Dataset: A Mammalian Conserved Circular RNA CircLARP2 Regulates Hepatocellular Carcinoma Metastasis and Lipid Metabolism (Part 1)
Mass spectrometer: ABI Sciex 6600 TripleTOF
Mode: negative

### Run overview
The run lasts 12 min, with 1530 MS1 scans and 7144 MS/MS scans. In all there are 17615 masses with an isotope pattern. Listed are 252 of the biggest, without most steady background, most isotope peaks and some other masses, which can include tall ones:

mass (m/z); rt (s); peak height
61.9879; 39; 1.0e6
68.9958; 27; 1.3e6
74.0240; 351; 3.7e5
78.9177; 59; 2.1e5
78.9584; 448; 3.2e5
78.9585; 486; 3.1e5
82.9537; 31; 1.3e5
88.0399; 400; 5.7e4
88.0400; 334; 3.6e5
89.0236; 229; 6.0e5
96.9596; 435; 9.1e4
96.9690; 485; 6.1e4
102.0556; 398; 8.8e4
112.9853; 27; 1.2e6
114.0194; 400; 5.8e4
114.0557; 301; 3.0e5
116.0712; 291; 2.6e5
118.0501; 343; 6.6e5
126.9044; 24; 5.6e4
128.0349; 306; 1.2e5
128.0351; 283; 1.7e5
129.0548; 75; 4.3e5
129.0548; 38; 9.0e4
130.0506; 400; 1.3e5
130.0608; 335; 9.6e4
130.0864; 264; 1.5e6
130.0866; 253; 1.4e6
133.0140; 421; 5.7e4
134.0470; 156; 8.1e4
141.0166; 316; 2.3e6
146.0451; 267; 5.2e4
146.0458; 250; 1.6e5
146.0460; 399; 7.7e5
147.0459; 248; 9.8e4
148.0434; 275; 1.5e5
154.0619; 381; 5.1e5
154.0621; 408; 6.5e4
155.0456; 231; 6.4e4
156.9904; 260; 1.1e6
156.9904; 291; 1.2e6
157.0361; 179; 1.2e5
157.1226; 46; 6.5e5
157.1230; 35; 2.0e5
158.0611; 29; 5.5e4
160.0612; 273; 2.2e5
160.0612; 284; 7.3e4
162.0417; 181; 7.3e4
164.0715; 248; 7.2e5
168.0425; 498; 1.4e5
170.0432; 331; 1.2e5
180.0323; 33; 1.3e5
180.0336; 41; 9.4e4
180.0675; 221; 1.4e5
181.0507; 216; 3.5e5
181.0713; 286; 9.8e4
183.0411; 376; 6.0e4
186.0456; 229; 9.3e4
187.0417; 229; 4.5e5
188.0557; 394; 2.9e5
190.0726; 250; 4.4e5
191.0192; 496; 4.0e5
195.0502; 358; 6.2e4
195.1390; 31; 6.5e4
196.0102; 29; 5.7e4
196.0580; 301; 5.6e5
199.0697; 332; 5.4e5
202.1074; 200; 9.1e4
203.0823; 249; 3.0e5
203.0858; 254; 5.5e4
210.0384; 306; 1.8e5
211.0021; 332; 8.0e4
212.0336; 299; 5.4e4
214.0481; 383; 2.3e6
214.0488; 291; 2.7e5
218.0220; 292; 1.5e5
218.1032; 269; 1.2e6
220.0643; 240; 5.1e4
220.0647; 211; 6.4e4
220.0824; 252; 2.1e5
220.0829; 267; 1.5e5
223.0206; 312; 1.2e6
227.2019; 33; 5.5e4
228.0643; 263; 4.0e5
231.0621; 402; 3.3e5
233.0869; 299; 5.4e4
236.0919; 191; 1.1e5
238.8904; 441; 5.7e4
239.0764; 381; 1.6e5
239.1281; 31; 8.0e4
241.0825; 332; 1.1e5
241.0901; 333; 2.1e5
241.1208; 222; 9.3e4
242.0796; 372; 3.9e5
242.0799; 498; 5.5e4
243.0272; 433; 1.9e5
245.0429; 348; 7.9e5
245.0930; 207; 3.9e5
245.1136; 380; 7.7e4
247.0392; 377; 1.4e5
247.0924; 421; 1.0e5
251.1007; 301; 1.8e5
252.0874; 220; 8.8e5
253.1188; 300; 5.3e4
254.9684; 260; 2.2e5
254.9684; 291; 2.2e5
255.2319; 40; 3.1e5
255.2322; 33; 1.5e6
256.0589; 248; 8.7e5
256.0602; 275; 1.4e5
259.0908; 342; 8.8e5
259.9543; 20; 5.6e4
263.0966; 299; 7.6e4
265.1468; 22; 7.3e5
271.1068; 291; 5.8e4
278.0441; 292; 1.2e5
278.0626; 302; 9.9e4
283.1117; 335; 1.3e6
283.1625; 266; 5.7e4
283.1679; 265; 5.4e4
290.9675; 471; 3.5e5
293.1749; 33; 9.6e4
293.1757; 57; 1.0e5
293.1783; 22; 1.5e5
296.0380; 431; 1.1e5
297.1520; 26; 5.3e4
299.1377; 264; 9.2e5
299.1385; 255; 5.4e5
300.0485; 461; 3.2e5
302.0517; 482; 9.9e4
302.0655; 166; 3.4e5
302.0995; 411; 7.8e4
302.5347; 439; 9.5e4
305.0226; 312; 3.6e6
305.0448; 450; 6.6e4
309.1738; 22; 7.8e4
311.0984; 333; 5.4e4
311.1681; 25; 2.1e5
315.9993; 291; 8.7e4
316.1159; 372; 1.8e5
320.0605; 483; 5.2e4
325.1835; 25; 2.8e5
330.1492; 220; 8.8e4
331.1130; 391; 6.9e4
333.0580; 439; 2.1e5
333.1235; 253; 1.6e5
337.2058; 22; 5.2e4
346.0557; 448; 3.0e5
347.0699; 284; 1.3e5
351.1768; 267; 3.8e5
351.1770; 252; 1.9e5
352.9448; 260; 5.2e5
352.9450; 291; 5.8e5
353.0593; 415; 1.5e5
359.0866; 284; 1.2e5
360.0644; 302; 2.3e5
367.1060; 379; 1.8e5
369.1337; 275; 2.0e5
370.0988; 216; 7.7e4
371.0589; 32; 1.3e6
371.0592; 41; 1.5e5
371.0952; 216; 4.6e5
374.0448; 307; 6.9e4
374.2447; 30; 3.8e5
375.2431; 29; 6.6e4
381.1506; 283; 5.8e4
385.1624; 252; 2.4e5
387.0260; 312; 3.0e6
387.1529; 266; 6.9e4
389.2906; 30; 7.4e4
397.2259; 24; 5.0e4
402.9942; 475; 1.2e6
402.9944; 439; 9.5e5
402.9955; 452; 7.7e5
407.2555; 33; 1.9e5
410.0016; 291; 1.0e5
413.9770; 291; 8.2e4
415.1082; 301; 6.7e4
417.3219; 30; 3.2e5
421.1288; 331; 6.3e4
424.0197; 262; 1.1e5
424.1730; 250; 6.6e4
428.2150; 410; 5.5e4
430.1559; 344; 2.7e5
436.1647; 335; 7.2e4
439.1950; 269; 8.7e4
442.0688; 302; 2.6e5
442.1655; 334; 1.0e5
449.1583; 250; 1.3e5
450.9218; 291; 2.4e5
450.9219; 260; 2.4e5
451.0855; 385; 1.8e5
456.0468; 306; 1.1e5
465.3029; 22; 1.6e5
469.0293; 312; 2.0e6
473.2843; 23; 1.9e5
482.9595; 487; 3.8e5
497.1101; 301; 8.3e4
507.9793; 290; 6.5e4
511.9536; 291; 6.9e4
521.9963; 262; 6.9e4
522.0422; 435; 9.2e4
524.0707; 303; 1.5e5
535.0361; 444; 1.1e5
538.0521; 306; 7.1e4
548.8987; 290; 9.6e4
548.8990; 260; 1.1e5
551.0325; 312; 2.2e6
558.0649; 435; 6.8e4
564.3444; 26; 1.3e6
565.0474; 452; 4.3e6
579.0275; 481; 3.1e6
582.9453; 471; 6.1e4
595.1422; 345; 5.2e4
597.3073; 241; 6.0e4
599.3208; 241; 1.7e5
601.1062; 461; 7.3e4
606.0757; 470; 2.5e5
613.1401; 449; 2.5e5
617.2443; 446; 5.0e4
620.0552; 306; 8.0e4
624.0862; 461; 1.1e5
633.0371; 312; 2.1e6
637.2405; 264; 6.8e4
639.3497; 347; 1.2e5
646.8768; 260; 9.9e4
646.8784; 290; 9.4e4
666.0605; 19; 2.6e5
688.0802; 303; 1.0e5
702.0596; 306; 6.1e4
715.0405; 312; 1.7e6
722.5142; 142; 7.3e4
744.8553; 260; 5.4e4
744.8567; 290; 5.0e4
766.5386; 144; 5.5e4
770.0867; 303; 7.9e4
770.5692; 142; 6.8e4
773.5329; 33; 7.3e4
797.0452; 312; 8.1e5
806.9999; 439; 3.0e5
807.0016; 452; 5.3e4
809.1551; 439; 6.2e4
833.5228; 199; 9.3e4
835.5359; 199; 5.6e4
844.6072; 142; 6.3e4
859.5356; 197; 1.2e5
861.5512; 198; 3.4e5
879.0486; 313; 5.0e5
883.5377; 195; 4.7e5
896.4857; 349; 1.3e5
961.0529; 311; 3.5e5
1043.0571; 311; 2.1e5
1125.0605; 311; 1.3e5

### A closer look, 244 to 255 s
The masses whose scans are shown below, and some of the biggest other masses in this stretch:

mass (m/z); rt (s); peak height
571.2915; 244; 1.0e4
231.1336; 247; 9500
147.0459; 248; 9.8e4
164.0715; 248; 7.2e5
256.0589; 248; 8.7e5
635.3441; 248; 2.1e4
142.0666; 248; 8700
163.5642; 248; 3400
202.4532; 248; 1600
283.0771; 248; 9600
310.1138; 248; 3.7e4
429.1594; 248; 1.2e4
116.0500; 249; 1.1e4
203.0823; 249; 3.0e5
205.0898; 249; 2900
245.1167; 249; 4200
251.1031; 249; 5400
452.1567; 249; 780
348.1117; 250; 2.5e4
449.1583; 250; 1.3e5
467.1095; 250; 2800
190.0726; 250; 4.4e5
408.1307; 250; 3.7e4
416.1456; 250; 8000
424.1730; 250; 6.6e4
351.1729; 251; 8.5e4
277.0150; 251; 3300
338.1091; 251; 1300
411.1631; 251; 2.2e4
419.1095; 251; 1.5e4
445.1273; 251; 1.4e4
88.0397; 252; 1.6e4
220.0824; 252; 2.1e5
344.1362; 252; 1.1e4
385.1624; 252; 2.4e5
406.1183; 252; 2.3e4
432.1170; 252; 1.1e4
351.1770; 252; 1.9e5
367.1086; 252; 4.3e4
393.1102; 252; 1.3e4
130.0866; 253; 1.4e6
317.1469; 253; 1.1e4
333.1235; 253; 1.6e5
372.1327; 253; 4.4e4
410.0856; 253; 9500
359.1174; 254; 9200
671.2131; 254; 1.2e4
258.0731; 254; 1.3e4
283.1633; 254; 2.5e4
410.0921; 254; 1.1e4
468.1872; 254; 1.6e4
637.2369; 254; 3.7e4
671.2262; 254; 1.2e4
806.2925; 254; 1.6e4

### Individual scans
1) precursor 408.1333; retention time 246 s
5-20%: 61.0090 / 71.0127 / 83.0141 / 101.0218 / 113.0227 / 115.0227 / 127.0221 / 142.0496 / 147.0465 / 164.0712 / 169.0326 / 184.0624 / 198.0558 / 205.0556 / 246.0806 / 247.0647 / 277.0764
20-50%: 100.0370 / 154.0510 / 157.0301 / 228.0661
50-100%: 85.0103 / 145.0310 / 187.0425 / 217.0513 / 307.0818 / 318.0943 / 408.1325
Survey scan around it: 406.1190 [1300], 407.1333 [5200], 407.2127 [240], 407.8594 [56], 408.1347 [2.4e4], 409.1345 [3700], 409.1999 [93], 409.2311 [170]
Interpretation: Losses from the precursor: C6H10O5 to 246.0806, C8H13NO5 to 205.0556. Low-mass fragments fit 83.0141 C4H3O2-, 71.0127 C3H3O2-.

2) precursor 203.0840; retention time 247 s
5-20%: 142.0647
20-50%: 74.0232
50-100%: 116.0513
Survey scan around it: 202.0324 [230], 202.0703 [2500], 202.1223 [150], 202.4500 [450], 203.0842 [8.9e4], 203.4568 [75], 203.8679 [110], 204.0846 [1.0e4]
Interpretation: [M-H]-, C11H12N2O2, NC(Cc1c[nH]c2ccccc12)C(=O)O, Tryptophan [level 2]. (Organoheterocyclic compounds > Indoles and derivatives).
Annotated peaks: 116.0513: C8H6N- from *c1c[nH]c2ccccc12

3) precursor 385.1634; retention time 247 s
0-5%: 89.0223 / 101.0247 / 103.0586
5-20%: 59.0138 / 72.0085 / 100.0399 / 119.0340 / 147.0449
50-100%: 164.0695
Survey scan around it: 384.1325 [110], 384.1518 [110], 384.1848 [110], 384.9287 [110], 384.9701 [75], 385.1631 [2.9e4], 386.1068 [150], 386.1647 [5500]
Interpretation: Best ion formula, uncertain: C17H25N2O8-. (p = 0.59).
Annotated peaks: 147.0449: C9H7O2-; 119.0340: C4H7O4-; 101.0247: C4H5O3-; 100.0399: C4H6NO2-; 72.0085: C2H2NO2-; 59.0138: C2H3O2-

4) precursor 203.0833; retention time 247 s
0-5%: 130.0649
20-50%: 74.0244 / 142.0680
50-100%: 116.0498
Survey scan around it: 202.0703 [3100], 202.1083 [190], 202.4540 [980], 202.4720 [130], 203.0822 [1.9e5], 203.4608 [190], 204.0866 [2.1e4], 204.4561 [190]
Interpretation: Neutral formula C11H12N2O2 ([M-H]-); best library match Tryptophan, SMILES NC(Cc1c[nH]c2ccccc12)C(=O)O. (Organoheterocyclic compounds / Indoles and derivatives).
Annotated peaks: 130.0649: C9H8N- from *Cc1c[nH]c2ccccc12; 116.0498: C8H6N- from *c1c[nH]c2ccccc12; 74.0244: C2H4NO2- glycinate

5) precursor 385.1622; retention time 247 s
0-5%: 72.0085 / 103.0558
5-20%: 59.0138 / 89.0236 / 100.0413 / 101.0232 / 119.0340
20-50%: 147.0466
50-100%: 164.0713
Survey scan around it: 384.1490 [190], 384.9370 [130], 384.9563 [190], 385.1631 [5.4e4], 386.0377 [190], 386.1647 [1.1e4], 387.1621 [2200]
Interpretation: Best ion formula, uncertain: C17H25N2O8-. (p = 0.59).
Annotated peaks: 164.0713: C9H10NO2-; 119.0340: C4H7O4-; 103.0558: C8H7-; 101.0232: C4H5O3-; 100.0413: C4H6NO2-; 89.0236: C3H5O3-; 72.0085: C2H2NO2-; 59.0138: C2H3O2-

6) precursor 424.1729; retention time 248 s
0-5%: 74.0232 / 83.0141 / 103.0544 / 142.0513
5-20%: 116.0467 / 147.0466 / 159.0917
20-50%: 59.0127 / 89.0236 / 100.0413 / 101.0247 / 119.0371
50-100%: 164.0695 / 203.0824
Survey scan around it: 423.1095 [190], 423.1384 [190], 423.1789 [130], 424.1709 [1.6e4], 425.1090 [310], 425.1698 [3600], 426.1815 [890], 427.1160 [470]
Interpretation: Best ion formula, uncertain: C19H26N3O8-. (p = 0.67).
Annotated peaks: 203.0824: C11H11N2O2-; 159.0917: C10H11N2-; 142.0513: C6H8NO3-; 119.0371: C7H5NO-•; 116.0467: C3H6N3O2-; 103.0544: C8H7-; 101.0247: C4H5O3-; 100.0413: C4H6NO2-; 89.0236: C3H5O3-; 83.0141: C4H3O2-

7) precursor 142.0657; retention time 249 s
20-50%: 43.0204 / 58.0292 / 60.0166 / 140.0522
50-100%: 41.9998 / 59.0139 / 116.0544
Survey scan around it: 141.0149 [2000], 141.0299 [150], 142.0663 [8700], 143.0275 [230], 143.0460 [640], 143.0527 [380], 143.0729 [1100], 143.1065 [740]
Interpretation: Best ion formula, uncertain: C10H8N-. May be an in-source fragment. Some main peaks are unassigned, so the spectrum may be mixed.

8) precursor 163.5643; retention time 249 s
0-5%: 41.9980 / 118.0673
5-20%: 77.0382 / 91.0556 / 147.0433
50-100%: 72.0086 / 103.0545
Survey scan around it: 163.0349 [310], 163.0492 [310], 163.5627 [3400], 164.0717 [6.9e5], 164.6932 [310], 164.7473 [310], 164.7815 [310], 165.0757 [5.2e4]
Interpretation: Unknown. The spectrum may be mixed.

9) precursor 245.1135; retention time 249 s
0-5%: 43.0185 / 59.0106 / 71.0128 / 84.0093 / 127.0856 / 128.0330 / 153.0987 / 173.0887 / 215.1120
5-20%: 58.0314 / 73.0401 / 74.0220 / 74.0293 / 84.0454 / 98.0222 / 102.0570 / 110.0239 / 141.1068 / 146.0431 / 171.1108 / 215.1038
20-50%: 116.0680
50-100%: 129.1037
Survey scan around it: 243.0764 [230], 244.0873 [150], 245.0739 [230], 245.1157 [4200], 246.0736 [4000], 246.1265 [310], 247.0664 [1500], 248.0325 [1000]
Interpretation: Best ion formula, uncertain: C10H17N2O5-. (p = 0.67). Likely class: Carboxylic acids and derivatives.
Annotated peaks: 215.1038: C9H15N2O4- loss of CH2O; 129.1037: C6H13N2O- loss of C4H4O4; 110.0239: C5H4NO2- loss of C5H13NO3; 102.0570: C4H8NO2- loss of C6H9NO3; 84.0454: C4H6NO- loss of C6H11NO4; 73.0401: C2H5N2O- loss of C8H12O4

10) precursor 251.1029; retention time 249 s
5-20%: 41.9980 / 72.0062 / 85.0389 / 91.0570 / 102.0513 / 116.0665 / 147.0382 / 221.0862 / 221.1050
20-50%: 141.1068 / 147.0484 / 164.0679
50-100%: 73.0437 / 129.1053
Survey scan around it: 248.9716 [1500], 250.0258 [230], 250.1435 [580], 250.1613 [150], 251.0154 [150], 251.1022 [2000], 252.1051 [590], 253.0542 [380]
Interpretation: Best ion formula, uncertain: C12H15N2O4-. Some main peaks are unassigned, so the spectrum may be mixed.

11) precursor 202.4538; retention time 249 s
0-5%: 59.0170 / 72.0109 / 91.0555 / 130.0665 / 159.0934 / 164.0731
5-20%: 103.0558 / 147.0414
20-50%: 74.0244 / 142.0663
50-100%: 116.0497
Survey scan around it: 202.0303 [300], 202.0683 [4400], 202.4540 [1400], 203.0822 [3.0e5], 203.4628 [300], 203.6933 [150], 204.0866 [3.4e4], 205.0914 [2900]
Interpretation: Not annotated. The spectrum may be mixed.

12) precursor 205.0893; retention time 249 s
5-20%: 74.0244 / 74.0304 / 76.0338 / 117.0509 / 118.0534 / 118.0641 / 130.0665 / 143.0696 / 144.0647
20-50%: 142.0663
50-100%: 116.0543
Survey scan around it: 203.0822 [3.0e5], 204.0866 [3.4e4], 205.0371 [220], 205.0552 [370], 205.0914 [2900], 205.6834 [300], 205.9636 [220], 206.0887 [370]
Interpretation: Best ion formula, uncertain: C11H11N2O2-. The selected precursor is its M+2 isotope peak.

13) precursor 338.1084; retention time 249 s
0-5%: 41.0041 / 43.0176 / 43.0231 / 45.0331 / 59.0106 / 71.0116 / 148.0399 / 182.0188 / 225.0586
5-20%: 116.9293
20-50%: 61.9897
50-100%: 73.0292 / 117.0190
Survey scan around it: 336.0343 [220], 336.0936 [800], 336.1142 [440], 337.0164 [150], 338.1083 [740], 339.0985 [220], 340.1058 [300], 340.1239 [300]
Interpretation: Best ion formula, uncertain: C12H20NO10-. (p = 0.58).
Annotated peaks: 148.0399: C8H6NO2-; 117.0190: C4H5O4-; 73.0292: C3H5O2-; 41.0041: C2HO-

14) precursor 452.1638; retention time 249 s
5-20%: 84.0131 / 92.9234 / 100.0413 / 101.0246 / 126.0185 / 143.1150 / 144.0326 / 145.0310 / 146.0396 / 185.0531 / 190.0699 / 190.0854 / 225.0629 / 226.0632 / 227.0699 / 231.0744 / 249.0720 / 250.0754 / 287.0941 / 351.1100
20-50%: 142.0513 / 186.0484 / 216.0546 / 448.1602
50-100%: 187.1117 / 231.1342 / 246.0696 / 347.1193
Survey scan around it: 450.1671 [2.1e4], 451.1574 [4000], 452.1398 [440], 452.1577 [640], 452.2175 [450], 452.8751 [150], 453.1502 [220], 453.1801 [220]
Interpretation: Low-mass fragments fit 142.0513 C6H8NO3-, 101.0246 C4H5O3-, 100.0413 C4H6NO2-.

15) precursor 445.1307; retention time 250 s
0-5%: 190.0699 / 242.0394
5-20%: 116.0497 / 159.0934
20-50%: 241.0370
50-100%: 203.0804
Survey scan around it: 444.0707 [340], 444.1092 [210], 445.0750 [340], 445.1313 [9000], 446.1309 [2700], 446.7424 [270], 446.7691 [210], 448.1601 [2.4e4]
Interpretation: Candidate ion formulas, none certain: C18H25N2O9S- 0.13.

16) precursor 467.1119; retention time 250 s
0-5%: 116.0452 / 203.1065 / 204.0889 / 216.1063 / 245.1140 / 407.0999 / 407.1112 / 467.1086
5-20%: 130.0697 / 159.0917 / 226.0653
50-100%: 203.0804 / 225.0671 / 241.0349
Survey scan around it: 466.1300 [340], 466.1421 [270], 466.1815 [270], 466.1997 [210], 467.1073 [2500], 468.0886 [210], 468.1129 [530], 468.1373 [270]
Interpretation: Unassigned.

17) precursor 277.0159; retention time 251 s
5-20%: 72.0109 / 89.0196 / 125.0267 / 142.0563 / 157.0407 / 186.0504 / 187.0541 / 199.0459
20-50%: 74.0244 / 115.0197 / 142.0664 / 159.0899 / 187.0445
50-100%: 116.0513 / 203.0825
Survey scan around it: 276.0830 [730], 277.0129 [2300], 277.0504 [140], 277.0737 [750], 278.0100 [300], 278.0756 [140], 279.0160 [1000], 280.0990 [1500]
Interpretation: Low-mass fragments fit 116.0513 C8H6N-, 74.0244 C2H4NO2-. Commonly read as 74.0244 (glycinate), though other structures fit.

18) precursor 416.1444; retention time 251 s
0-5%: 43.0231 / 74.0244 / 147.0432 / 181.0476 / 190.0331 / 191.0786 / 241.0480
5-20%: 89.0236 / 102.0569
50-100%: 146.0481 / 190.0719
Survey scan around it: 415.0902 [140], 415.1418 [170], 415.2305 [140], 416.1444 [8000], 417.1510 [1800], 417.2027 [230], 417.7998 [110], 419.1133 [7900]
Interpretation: Low-mass fragments fit 102.0569 C4H8NO2-, 89.0236 C3H5O3-.

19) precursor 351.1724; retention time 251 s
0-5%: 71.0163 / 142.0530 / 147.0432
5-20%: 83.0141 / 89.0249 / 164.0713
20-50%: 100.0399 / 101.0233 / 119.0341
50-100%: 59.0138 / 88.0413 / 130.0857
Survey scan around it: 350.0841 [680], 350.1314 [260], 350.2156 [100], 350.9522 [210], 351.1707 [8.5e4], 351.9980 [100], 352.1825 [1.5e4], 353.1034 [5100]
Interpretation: Low-mass fragments fit 100.0399 C4H6NO2-, 89.0249 C3H5O3-, 88.0413 C3H6NO2-, 83.0141 C4H3O2-, 59.0138 C2H3O2-. Commonly read as 89.0249 (lactate), though other structures fit.

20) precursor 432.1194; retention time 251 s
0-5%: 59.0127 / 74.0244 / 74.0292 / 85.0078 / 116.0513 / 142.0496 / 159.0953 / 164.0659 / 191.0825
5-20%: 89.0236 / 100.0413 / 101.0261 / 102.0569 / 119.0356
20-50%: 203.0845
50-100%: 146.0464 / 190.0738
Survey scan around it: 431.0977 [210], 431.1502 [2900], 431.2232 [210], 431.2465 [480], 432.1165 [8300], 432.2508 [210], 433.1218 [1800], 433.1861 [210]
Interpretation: Low-mass fragments fit 102.0569 C4H8NO2-, 100.0413 C4H6NO2-, 89.0236 C3H5O3-.

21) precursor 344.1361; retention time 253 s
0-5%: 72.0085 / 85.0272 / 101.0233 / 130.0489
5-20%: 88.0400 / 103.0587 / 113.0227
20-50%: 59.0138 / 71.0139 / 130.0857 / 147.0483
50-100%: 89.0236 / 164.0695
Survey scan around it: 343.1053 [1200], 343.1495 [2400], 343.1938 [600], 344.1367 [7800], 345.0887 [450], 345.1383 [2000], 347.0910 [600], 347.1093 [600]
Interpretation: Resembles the [M-H]- spectrum of Hydroxytyrosol 1-O-glucoside (OCC1OC(OCCc2ccc(O)c(O)c2)C(O)C(O)C1O, m/z 315.1085); the precursor differs by +CH3N. So [M-H]- of C15H23NO8. The formula is firmer than the structure.
Annotated peaks: 101.0233: C4H5O3-; 89.0236: C3H5O3-; 88.0400: C3H6NO2-; 71.0139: C3H3O2-; 59.0138: C2H3O2-

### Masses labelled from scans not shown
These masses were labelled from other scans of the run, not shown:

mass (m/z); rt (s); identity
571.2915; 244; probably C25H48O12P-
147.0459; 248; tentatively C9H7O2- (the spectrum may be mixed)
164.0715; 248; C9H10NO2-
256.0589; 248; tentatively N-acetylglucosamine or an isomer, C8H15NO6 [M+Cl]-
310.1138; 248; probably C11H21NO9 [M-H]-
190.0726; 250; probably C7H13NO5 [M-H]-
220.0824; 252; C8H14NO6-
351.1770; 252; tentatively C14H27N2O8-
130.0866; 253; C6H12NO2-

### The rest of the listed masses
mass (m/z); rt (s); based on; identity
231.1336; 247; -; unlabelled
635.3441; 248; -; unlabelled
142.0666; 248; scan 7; tentatively C10H8N- (the spectrum may be mixed)
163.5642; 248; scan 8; unlabelled
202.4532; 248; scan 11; unlabelled
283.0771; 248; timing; probably [M+NO3]- of the molecule that gives 256.0589 (tentatively N-acetylglucosamine or an isomer)
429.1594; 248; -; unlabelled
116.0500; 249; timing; probably an in-source fragment of the molecule that gives 203.0823 (putatively Tryptophan)
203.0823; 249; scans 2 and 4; putatively Tryptophan, C11H12N2O2 [M-H]-
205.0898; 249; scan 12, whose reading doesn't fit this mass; unlabelled
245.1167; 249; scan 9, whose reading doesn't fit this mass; unlabelled
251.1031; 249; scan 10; tentatively C12H15N2O4- (the spectrum may be mixed)
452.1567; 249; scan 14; unlabelled
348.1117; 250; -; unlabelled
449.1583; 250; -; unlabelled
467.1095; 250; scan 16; unlabelled
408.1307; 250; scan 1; unlabelled
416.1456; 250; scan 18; unlabelled
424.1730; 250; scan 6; tentatively C19H26N3O8-
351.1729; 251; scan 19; unlabelled
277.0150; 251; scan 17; unlabelled
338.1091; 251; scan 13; tentatively C12H20NO10-
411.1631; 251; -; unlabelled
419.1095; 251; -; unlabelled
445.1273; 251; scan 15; unlabelled
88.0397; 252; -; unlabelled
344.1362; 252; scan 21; probably C15H23NO8 [M-H]-
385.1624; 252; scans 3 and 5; tentatively C17H25N2O8-
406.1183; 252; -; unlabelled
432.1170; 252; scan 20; unlabelled
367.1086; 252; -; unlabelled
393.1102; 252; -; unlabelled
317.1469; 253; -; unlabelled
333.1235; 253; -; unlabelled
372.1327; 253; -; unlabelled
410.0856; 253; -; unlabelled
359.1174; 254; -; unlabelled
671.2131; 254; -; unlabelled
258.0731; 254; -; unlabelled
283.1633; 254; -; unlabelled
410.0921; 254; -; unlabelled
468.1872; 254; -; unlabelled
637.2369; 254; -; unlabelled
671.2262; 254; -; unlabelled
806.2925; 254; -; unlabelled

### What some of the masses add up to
- At 248 s, 2 masses probably come from one molecule, tentatively N-acetylglucosamine or an isomer (C8H15NO6): 256.0589 [M+Cl]- and 283.0771 [M+NO3]-.
- At 249 s, 2 masses probably come from one molecule, putatively Tryptophan (C11H12N2O2): 203.0823 [M-H]- and 116.0500 fragment.